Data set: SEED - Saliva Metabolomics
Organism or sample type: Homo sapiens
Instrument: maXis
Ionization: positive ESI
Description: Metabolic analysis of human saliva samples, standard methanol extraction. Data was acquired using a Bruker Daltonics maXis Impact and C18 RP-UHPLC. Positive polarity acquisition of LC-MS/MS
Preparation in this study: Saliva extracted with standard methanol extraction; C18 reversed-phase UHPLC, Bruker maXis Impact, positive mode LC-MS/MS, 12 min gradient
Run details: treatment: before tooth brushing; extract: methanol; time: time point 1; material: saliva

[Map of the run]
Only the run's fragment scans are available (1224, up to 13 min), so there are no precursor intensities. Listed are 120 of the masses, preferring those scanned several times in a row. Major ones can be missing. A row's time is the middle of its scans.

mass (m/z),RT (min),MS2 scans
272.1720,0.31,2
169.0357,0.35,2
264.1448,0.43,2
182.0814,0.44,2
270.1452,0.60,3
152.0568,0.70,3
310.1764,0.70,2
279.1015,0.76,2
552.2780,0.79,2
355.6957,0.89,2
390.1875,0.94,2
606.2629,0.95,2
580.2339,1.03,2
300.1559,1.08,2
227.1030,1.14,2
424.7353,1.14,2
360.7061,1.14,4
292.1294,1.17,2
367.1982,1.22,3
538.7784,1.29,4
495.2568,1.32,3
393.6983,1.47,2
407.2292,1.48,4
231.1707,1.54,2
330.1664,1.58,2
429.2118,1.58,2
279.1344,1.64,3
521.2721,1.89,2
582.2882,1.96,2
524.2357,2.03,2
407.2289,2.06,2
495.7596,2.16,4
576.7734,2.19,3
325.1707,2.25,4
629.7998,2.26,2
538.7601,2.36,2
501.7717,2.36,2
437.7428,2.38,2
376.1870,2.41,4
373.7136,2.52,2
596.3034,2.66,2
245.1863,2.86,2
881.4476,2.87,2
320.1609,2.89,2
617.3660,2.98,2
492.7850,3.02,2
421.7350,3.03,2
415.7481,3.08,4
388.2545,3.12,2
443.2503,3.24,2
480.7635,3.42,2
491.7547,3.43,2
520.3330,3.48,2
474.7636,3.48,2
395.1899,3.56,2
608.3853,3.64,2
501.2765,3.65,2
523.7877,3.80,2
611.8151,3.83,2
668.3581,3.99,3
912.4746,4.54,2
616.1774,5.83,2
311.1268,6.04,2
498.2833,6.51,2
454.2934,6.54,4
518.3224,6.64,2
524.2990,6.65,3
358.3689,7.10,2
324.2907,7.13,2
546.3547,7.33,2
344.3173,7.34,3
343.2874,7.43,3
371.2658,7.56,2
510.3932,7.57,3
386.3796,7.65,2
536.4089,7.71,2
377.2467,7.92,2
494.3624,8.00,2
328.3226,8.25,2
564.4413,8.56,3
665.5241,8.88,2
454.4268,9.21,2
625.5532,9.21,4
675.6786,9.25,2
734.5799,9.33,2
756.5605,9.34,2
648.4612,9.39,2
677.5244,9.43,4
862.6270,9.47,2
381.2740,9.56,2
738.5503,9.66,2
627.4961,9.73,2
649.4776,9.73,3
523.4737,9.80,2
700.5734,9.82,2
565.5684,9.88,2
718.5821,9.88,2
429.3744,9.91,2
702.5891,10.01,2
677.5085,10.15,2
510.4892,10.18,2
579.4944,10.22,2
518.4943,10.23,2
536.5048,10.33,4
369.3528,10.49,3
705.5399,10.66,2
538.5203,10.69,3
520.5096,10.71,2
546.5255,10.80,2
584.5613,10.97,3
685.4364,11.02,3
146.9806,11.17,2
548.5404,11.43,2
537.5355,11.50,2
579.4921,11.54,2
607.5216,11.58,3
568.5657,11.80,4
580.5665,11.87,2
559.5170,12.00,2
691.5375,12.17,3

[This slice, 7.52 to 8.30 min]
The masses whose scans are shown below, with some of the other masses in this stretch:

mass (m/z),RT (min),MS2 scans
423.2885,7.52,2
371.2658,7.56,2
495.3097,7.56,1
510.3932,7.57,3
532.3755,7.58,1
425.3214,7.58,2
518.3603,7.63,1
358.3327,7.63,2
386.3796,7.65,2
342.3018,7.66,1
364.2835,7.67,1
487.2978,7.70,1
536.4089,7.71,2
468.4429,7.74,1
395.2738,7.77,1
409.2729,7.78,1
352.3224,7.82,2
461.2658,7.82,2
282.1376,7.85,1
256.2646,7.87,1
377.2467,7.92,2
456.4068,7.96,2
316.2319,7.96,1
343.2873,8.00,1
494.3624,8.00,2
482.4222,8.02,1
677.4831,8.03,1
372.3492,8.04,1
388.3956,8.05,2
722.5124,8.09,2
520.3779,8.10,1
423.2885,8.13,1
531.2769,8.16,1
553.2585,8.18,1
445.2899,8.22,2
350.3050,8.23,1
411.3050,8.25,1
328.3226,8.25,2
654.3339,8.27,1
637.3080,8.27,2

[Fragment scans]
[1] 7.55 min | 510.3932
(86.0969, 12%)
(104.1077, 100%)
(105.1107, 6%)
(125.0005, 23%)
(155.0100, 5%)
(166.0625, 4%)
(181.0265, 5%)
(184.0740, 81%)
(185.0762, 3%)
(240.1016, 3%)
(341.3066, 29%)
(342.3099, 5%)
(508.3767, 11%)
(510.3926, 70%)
Level 3: C26H56NO6P | [M+H]+ | LPC O-18:0 or isomer.
Assigned peaks:
  510.3926 C26H57NO6P+ (precursor)
  184.0740 C5H15NO4P+
  166.0625 C5H13NO3P+
  125.0005 C2H6O4P+
  104.1077 C5H14NO+
  86.0969 C5H12N+

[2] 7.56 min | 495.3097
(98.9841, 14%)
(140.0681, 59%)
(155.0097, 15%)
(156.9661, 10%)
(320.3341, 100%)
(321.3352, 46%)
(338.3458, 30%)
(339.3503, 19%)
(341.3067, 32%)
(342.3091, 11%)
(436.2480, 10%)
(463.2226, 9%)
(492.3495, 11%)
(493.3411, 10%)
Tentative composition C24H48O8P+. This ion alone may not settle the call. Some main peaks are unassigned, so the spectrum may be mixed.

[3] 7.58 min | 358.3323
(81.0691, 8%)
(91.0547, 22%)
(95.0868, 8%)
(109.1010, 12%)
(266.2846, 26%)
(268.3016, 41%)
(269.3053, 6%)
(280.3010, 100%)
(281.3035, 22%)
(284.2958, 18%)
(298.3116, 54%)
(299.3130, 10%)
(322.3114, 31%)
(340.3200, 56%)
Probably Cer 21:0;O2, C21H43NO3, as [M+H]+.
Assigned peaks:
  322.3114 C21H40NO+ loss of 2 H2O
  298.3116 C19H40NO+ loss of C2H4O2
  284.2958 C18H38NO+ loss of C3H6O2
  280.3010 C19H38N+ loss of C2H6O3
  268.3016 C18H38N+ loss of C3H6O3
  266.2846 C18H36N+ loss of C3H8O3
  109.1010 C8H13+
  95.0868 C7H11+
  91.0547 C7H7+

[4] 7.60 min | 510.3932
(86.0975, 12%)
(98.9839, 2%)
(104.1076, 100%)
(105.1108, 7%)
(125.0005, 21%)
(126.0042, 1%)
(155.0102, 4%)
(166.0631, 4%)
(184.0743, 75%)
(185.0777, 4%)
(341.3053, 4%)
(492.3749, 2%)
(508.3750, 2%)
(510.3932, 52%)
LPC O-18:0, C26H56NO6P, [M+H]+ (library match). (ether lysophosphatidylcholine).
Assigned peaks:
  510.3932 C26H57NO6P+ (precursor)
  184.0743 C5H15NO4P+
  166.0631 C5H13NO3P+
  125.0005 C2H6O4P+
  104.1076 C5H14NO+
  98.9839 H4O4P+
  86.0975 C5H12N+

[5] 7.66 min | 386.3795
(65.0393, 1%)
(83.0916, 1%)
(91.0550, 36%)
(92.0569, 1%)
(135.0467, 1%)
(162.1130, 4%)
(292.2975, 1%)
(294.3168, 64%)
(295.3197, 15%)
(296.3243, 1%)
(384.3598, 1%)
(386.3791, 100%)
Composition C27H48N+; not identified further.
Assigned peaks:
  386.3791 C27H48N+ (precursor)
  294.3168 C20H40N+ loss of C7H8
  91.0550 C7H7+
Ranked candidates:
  benzyl-dimethyl-[(Z)-octadec-9-enyl]azanium, CCCCCCCCC=CCCCCCCCC[N+](C)(C)Cc1ccccc1 as [M]+ 0.47
  N-benzylicos-11-en-1-amine, CCCCCCCCC=CCCCCCCCCCCNCc1ccccc1 as [M+H]+ 0.05
  something else 0.48

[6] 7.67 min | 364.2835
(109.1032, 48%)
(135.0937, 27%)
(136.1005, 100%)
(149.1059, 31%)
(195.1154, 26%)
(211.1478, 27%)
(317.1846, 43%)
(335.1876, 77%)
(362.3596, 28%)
Composition C20H39NNaO3+; not identified further. This ion alone may not settle the call.

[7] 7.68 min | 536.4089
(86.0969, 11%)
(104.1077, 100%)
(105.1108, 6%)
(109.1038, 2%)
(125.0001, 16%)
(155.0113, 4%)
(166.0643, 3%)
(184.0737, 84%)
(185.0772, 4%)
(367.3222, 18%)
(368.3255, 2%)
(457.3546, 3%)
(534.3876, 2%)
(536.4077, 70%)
Tentatively the lipid LPC O-20:1 (C28H58NO6P, [M+H]+).
Assigned peaks:
  536.4077 C28H59NO6P+ (precursor)
  367.3222 C23H43O3+
  184.0737 C5H15NO4P+
  125.0001 C2H6O4P+
  104.1077 C5H14NO+
  86.0969 C5H12N+

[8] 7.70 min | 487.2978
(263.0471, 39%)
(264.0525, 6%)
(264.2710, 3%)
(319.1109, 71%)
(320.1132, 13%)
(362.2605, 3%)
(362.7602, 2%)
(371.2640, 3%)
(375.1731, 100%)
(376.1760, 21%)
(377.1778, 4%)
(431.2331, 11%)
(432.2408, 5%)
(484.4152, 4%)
[M+H]+ of C29H43O4P; best candidate, uncertain: CC(C)(C)c1cc2c(c(C(C)(C)C)c1)OP(=O)(O)Oc1c(cc(C(C)(C)C)cc1C(C)(C)C)C2. A better scan would help confirm this.
Assigned peaks:
  375.1731 C21H28O4P+ loss of C8H16
  319.1109 C17H20O4P+ loss of C12H24
  263.0471 C13H12O4P+
Ranked candidates for C29H43O4P [M+H]+:
  CC(C)(C)c1cc2c(c(C(C)(C)C)c1)OP(=O)(O)Oc1c(cc(C(C)(C)C)cc1C(C)(C)C)C2 0.53
  something else 0.47

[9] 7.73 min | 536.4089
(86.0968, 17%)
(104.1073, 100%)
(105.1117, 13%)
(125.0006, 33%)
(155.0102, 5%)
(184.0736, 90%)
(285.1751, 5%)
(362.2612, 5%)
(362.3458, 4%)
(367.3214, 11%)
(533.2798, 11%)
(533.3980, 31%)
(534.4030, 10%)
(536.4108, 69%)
Tentatively the lipid LPC O-20:1 (C28H58NO6P, [M+H]+).
Assigned peaks:
  536.4108 C28H59NO6P+ (precursor)
  367.3214 C23H43O3+
  184.0736 C5H15NO4P+
  155.0102 C3H8O5P+
  125.0006 C2H6O4P+
  104.1073 C5H14NO+
  86.0968 C5H12N+

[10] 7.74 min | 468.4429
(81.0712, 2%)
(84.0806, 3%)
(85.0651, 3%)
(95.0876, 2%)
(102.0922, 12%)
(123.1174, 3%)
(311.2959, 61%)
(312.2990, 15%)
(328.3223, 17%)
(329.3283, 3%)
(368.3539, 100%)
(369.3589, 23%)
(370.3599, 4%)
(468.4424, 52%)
[M+H]+ of C29H57NO3; a weak lead is CCCCCCCCCCCCCCCCCC(=O)OCCN1C(C)(C)CC(O)CC1(C)C or something close to it. Likely class: Fatty Acyls.
Assigned peaks:
  468.4424 C29H58NO3+ (precursor)
  368.3539 C23H46NO2+ loss of C6H12O
  328.3223 C20H42NO2+ loss of C9H16O
  311.2959 C20H39O2+ loss of C9H19NO
  102.0922 C5H12NO+

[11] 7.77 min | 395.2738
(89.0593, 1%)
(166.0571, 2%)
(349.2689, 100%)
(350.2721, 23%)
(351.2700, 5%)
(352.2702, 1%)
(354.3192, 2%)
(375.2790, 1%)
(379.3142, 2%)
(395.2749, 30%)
Neutral losses: CH2O2 to 349.2689. Ranked ion formulas (unconfirmed): C22H39N2O2S+ 0.15.

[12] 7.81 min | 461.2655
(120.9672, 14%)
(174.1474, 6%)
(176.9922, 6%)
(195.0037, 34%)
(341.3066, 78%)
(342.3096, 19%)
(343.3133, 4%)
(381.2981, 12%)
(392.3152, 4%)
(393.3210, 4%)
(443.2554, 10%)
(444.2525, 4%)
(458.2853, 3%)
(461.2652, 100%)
Composition C21H43NaO7P+; not identified further.

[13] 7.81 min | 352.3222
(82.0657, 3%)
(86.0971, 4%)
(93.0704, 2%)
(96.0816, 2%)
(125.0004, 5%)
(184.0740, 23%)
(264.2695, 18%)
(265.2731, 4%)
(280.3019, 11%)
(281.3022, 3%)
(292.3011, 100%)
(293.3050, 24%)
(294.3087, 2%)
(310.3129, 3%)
Tentatively the lipid Cer 22:1;O2 (C22H43NO3, [M+H-H2O]+).
Assigned peaks:
  292.3011 C20H38N+ loss of C2H4O2
  280.3019 C19H38N+ loss of C3H4O2
  264.2695 C18H34N+ loss of C4H8O2
  86.0971 C5H12N+

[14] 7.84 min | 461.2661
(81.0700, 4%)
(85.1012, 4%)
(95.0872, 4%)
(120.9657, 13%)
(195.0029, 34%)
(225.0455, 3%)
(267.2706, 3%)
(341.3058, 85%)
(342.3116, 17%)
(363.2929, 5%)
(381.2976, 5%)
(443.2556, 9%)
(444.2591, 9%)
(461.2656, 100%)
Composition C21H43NaO7P+; not identified further.

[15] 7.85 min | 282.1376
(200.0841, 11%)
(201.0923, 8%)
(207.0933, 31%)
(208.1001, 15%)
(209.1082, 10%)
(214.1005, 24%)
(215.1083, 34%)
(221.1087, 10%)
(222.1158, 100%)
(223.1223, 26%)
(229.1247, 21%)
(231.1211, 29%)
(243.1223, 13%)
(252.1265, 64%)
Neutral losses: CH2O to 252.1265, C2H4O2 to 222.1158.

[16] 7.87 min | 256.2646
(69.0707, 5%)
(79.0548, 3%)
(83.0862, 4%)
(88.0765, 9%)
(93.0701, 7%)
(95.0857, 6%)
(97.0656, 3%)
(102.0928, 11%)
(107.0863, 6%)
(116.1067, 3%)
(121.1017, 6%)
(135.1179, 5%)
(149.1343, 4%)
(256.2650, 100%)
C16H34NO+; most likely C16H33NO as [M+H]+. No structure assigned. Likely class: Fatty Acyls.
Assigned peaks:
  256.2650 C16H34NO+ (precursor)
  135.1179 C10H15+
  121.1017 C9H13+
  116.1067 C6H14NO+ loss of C10H20
  107.0863 C8H11+
  97.0656 C6H9O+
  95.0857 C7H11+
  93.0701 C7H9+
  88.0765 C4H10NO+ loss of C12H24
  83.0862 C6H11+ loss of C10H23NO
  79.0548 C6H7+
  69.0707 C5H9+ loss of C11H25NO
Ranked candidates for C16H33NO [M+H]+:
  Palmitamide, CCCCCCCCCCCCCCCC(N)=O 0.20
  amylamine-C11:0, CCCCCCCCCCC(=O)NCCCCC 0.05
  something else 0.75

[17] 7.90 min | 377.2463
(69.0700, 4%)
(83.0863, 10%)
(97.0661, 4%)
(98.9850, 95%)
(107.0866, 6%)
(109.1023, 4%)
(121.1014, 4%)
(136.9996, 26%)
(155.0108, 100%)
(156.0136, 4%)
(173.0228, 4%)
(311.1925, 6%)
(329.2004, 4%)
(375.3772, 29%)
Tentative composition C19H38O5P+.
Assigned peaks:
  155.0108 C3H8O5P+
  136.9996 C3H6O4P+
  121.1014 C9H13+
  107.0866 C8H11+
  98.9850 H4O4P+
  83.0863 C6H11+
  69.0700 C5H9+

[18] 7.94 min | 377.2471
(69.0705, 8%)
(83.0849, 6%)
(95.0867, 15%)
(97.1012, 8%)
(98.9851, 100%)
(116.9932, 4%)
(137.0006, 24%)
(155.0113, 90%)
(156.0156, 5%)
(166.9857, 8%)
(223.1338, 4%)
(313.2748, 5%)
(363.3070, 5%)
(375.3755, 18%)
Tentative composition C19H38O5P+.
Assigned peaks:
  155.0113 C3H8O5P+
  137.0006 C3H6O4P+
  98.9851 H4O4P+
  97.1012 C7H13+
  95.0867 C7H11+
  83.0849 C6H11+
  69.0705 C5H9+

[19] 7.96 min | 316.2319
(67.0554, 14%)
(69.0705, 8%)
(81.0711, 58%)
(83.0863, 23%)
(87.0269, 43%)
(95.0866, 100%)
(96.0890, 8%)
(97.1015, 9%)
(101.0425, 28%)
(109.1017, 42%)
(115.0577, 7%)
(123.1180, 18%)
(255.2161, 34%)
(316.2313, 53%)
Tentative composition C17H34NO2S+.
Assigned peaks:
  316.2313 C17H34NO2S+ (precursor)
  255.2161 C16H31S+ loss of CH3NO2
  123.1180 C9H15+ loss of C8H19NO2S
  115.0577 C6H11S+
  109.1017 C8H13+
  101.0425 C5H9S+
  97.1015 C7H13+
  95.0866 C7H11+
  87.0269 C4H7S+
  83.0863 C6H11+
  81.0711 C6H9+
  69.0705 C5H9+
  67.0554 C5H7+

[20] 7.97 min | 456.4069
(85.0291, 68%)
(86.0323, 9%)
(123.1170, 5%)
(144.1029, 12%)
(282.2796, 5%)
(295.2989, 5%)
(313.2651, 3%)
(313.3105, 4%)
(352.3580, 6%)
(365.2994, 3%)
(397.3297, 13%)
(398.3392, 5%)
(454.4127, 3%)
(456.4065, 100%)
Lipid: CAR 20:0 (C27H53NO4, [M+H]+).
Assigned peaks:
  456.4065 C27H54NO4+ (precursor)
  352.3580 C23H46NO+ loss of C4H8O3
  313.3105 C20H41O2+ loss of C7H13NO2
  282.2796 C18H36NO+ loss of C9H18O3
  144.1029 C7H14NO2+
  123.1170 C9H15+
  85.0291 C4H5O2+

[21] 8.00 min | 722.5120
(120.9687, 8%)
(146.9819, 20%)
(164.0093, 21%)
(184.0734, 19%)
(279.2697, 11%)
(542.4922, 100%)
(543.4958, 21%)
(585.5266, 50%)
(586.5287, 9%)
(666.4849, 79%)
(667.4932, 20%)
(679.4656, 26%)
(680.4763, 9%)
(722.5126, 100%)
Tentative composition C39H74NNaO7P+. Likely class: Glycerophospholipids. A better scan would help confirm this.
Assigned peaks:
  722.5126 C39H74NNaO7P+ (precursor)
  666.4849 C36H70NNaO6P+ loss of C3H4O
  542.4922 C34H65NNaO2+ loss of C5H9O5P
  279.2697 C19H35O+
  164.0093 C2H8NNaO4P+
  146.9819 C2H5NaO4P+
  120.9687 C2H2O4P+

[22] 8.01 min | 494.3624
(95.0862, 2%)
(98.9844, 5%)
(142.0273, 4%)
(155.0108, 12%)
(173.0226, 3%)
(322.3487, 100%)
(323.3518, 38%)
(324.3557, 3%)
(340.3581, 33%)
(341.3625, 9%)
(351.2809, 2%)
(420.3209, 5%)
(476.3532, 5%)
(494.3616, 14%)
Comes out with scan 20, and together they fit one molecule, C27H53NO4, as [M+H]+ there and [M+K]+ here. Going by this scan only: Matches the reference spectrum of LPE O-20:1: C25H52NO6P, ion [M+H]+. The chain is known only by its carbons and double bonds. Belongs to ether lysophosphatidylethanolamine.
Assigned peaks:
  494.3616 C25H53NO6P+ (precursor)
  476.3532 C25H51NO5P+ loss of H2O
  340.3581 C22H46NO+ loss of C3H7O5P
  322.3487 C22H44N+ loss of C3H9O6P
  155.0108 C3H8O5P+

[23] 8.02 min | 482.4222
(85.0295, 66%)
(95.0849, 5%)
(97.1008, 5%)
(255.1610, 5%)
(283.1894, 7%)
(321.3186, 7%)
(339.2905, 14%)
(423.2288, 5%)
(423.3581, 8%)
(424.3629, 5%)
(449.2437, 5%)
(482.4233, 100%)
Tentative composition C29H56NO4+. A better scan would help confirm this.
Assigned peaks:
  482.4233 C29H56NO4+ (precursor)
  339.2905 C21H39O3+ loss of C8H17NO
  255.1610 C14H23O4+
  97.1008 C7H13+
  95.0849 C7H11+
  85.0295 C4H5O2+

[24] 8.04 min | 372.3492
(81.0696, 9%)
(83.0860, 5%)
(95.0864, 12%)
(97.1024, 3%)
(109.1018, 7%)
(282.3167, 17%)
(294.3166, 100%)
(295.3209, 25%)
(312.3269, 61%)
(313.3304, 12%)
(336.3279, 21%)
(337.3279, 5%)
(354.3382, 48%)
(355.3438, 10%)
Tentatively the lipid Cer 22:0;O2 (C22H45NO3, [M+H]+).
Assigned peaks:
  354.3382 C22H44NO2+ loss of H2O
  336.3279 C22H42NO+ loss of 2 H2O
  312.3269 C20H42NO+ loss of C2H4O2
  294.3166 C20H40N+ loss of C2H6O3
  282.3167 C19H40N+ loss of C3H6O3
  109.1018 C8H13+
  95.0864 C7H11+
  83.0860 C6H11+
  81.0696 C6H9+

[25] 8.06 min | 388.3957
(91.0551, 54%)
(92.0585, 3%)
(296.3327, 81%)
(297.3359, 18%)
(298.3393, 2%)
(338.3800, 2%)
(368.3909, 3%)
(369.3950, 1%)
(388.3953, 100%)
[M]+ of C27H50N: N-Benzyldimethylstearyl ammonium, CCCCCCCCCCCCCCCCCC[N+](C)(C)Cc1ccccc1, or an isomer much like it. Likely class: Benzene and substituted derivatives.
Assigned peaks:
  388.3953 C27H50N+ (precursor)
  296.3327 C20H42N+ loss of C7H8
  91.0551 C7H7+

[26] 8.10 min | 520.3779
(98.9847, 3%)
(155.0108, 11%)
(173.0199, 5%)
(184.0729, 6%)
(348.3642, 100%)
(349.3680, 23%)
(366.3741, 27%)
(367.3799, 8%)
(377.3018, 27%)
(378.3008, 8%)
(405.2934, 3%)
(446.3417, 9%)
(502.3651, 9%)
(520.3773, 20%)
Probably LPE O-22:2, C27H54NO6P, as [M+H]+.
Assigned peaks:
  520.3773 C27H55NO6P+ (precursor)
  502.3651 C27H53NO5P+ loss of H2O
  446.3417 C24H49NO4P+ loss of C3H6O2
  366.3741 C24H48NO+ loss of C3H7O5P
  348.3642 C24H46N+ loss of C3H9O6P
  155.0108 C3H8O5P+

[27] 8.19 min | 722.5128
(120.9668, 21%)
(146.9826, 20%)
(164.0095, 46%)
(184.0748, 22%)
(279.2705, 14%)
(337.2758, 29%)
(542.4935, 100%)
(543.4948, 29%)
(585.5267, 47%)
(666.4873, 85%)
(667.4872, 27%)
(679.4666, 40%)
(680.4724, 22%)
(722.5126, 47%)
Tentative composition C39H74NNaO7P+. Likely class: Glycerophospholipids. A better scan would help confirm this.
Assigned peaks:
  722.5126 C39H74NNaO7P+ (precursor)
  337.2758 C21H37O3+
  279.2705 C19H35O+
  164.0095 C2H8NNaO4P+
  146.9826 C2H5NaO4P+

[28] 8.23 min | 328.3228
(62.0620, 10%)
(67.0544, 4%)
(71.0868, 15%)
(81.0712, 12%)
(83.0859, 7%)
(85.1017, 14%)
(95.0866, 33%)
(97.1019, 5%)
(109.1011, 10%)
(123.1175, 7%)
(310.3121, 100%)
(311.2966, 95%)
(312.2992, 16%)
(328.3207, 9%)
Likely NAE 18:0, CCCCCCCCCCCCCCCCCC(=O)NCCO or a close isomer (C20H41NO2, [M+H]+). Likely class: Organonitrogen compounds.
Assigned peaks:
  328.3207 C20H42NO2+ (precursor)
  311.2966 C20H39O2+ loss of NH3
  310.3121 C20H40NO+ loss of H2O
  123.1175 C9H15+
  109.1011 C8H13+
  97.1019 C7H13+
  95.0866 C7H11+
  85.1017 C6H13+
  83.0859 C6H11+
  71.0868 C5H11+
  67.0544 C5H7+

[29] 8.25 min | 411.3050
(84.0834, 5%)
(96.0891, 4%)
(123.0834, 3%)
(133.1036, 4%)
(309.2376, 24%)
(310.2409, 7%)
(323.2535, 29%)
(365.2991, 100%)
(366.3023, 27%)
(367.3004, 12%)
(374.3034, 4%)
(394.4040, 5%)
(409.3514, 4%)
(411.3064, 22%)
Neutral losses: CH2O2 to 365.2991. Ranked ion formulas (unconfirmed): C23H43N2O2S+ 0.10.

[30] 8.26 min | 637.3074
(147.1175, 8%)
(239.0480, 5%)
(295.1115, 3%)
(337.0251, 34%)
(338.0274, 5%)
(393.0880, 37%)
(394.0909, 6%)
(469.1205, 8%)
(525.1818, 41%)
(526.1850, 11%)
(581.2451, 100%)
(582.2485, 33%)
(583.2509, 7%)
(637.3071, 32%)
Tentative composition C33H51O8P2+.
Assigned peaks:
  637.3071 C33H51O8P2+ (precursor)
  581.2451 C29H43O8P2+ loss of C4H8
  525.1818 C25H35O8P2+ loss of C8H16
  469.1205 C21H27O8P2+ loss of C12H24
  393.0880 C15H23O8P2+
  337.0251 C11H15O8P2+
  239.0480 C11H12O4P+
  147.1175 C11H15+
Ranked candidates for C33H50O8P2 [M+H]+:
  CC(C)(C)c1ccc(OP2(=O)OCC3(CO2)COP(=O)(Oc2ccc(C(C)(C)C)cc2C(C)(C)C)OC3)c(C(C)(C)C)c1 0.47
  something else 0.53

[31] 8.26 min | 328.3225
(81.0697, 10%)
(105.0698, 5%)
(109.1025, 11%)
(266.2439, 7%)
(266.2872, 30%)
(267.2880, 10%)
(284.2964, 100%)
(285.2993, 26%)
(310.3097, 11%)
[M+H]+ of C20H41NO2; a weak lead is NAE 18:0, CCCCCCCCCCCCCCCCCC(=O)NCCO or something close to it. A better scan would help confirm this.
Assigned peaks:
  284.2964 C18H38NO+ loss of C2H4O
  109.1025 C8H13+
  105.0698 C8H9+
  81.0697 C6H9+
Ranked candidates for C20H41NO2 [M+H]+:
  NAE 18:0, CCCCCCCCCCCCCCCCCC(=O)NCCO 0.27
  something else 0.73

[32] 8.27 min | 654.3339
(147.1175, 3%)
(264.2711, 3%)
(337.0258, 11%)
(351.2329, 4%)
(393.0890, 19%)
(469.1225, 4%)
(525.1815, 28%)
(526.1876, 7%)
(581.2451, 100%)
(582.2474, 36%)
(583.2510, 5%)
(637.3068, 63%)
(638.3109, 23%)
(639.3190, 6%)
Tentative composition C33H54NO8P2+. The call may need more than this one scan.
Assigned peaks:
  637.3068 C33H51O8P2+ loss of NH3
  581.2451 C29H43O8P2+ loss of C4H11N
  525.1815 C25H35O8P2+ loss of C8H19N
  393.0890 C15H23O8P2+
Ranked candidates for C33H50O8P2 [M+NH4]+:
  CC(C)(C)c1ccc(OP2(=O)OCC3(CO2)COP(=O)(Oc2ccc(C(C)(C)C)cc2C(C)(C)C)OC3)c(C(C)(C)C)c1 0.30
  something else 0.70

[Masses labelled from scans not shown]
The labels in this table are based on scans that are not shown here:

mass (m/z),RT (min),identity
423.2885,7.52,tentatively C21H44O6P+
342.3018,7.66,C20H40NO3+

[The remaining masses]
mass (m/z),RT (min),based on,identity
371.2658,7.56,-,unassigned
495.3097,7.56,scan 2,tentatively C24H48O8P+ (the spectrum may be mixed)
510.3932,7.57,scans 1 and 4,"putatively LPC O-18:0, C26H56NO6P [M+H]+"
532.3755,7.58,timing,probably [M+Na]+ of the molecule that gives 510.3932 (putatively LPC O-18:0)
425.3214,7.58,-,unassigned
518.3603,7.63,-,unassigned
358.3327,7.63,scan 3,"likely Cer 21:0;O2, C21H43NO3 [M+H]+"
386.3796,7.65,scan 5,C27H48N+
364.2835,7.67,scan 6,probably C20H39NNaO3+
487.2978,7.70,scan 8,"tentatively CC(C)(C)c1cc2c(c(C(C)(C)C)c1)OP(=O)(O)Oc1c(cc(C(C)(C)C)cc1C(C)(C)C)C2, C29H43O4P [M+H]+, usually a lab contaminant"
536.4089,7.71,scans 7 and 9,"tentatively LPC O-20:1, C28H58NO6P [M+H]+"
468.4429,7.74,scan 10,"tentatively CCCCCCCCCCCCCCCCCC(=O)OCCN1C(C)(C)CC(O)CC1(C)C or an isomer, C29H57NO3 [M+H]+, usually a lab contaminant"
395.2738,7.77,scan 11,unassigned
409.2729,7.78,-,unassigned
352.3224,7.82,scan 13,"tentatively Cer 22:1;O2, C22H43NO3 [M+H-H2O]+"
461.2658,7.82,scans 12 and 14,probably C21H43NaO7P+
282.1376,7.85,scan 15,unassigned
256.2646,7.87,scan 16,probably C16H33NO [M+H]+
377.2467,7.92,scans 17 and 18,tentatively C19H38O5P+
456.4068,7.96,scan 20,"CAR 20:0, C27H53NO4 [M+H]+"
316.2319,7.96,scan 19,tentatively C17H34NO2S+
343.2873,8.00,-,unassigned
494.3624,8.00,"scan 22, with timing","putatively LPE O-20:1, C25H52NO6P [M+H]+, though it may just be [M+K]+ of the molecule that gives 456.4068 (CAR 20:0)"
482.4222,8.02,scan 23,tentatively C29H56NO4+
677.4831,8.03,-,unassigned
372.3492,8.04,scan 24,"tentatively Cer 22:0;O2, C22H45NO3 [M+H]+"
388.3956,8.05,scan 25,"N-Benzyldimethylstearyl ammonium or an isomer, C27H50N [M]+, usually a lab contaminant"
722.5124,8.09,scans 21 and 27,tentatively C39H74NNaO7P+
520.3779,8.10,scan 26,"likely LPE O-22:2, C27H54NO6P [M+H]+"
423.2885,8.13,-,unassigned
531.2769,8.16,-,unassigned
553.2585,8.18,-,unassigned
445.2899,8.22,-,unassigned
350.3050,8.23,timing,probably [M+Na]+ of the molecule that gives 328.3226 (likely NAE 18:0 or an isomer)
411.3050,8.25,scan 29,unassigned
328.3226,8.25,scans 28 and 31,"likely NAE 18:0 or an isomer, C20H41NO2 [M+H]+"
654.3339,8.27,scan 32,tentatively C33H54NO8P2+
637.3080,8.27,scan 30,tentatively C33H51O8P2+

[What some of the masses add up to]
- At 7.57 min, 2 masses probably come from one molecule, putatively LPC O-18:0 (C26H56NO6P): 510.3932 [M+H]+ and 532.3755 [M+Na]+.
- At 8.25 min, 2 masses probably come from one molecule, likely NAE 18:0 or an isomer (C20H41NO2): 328.3226 [M+H]+ and 350.3050 [M+Na]+.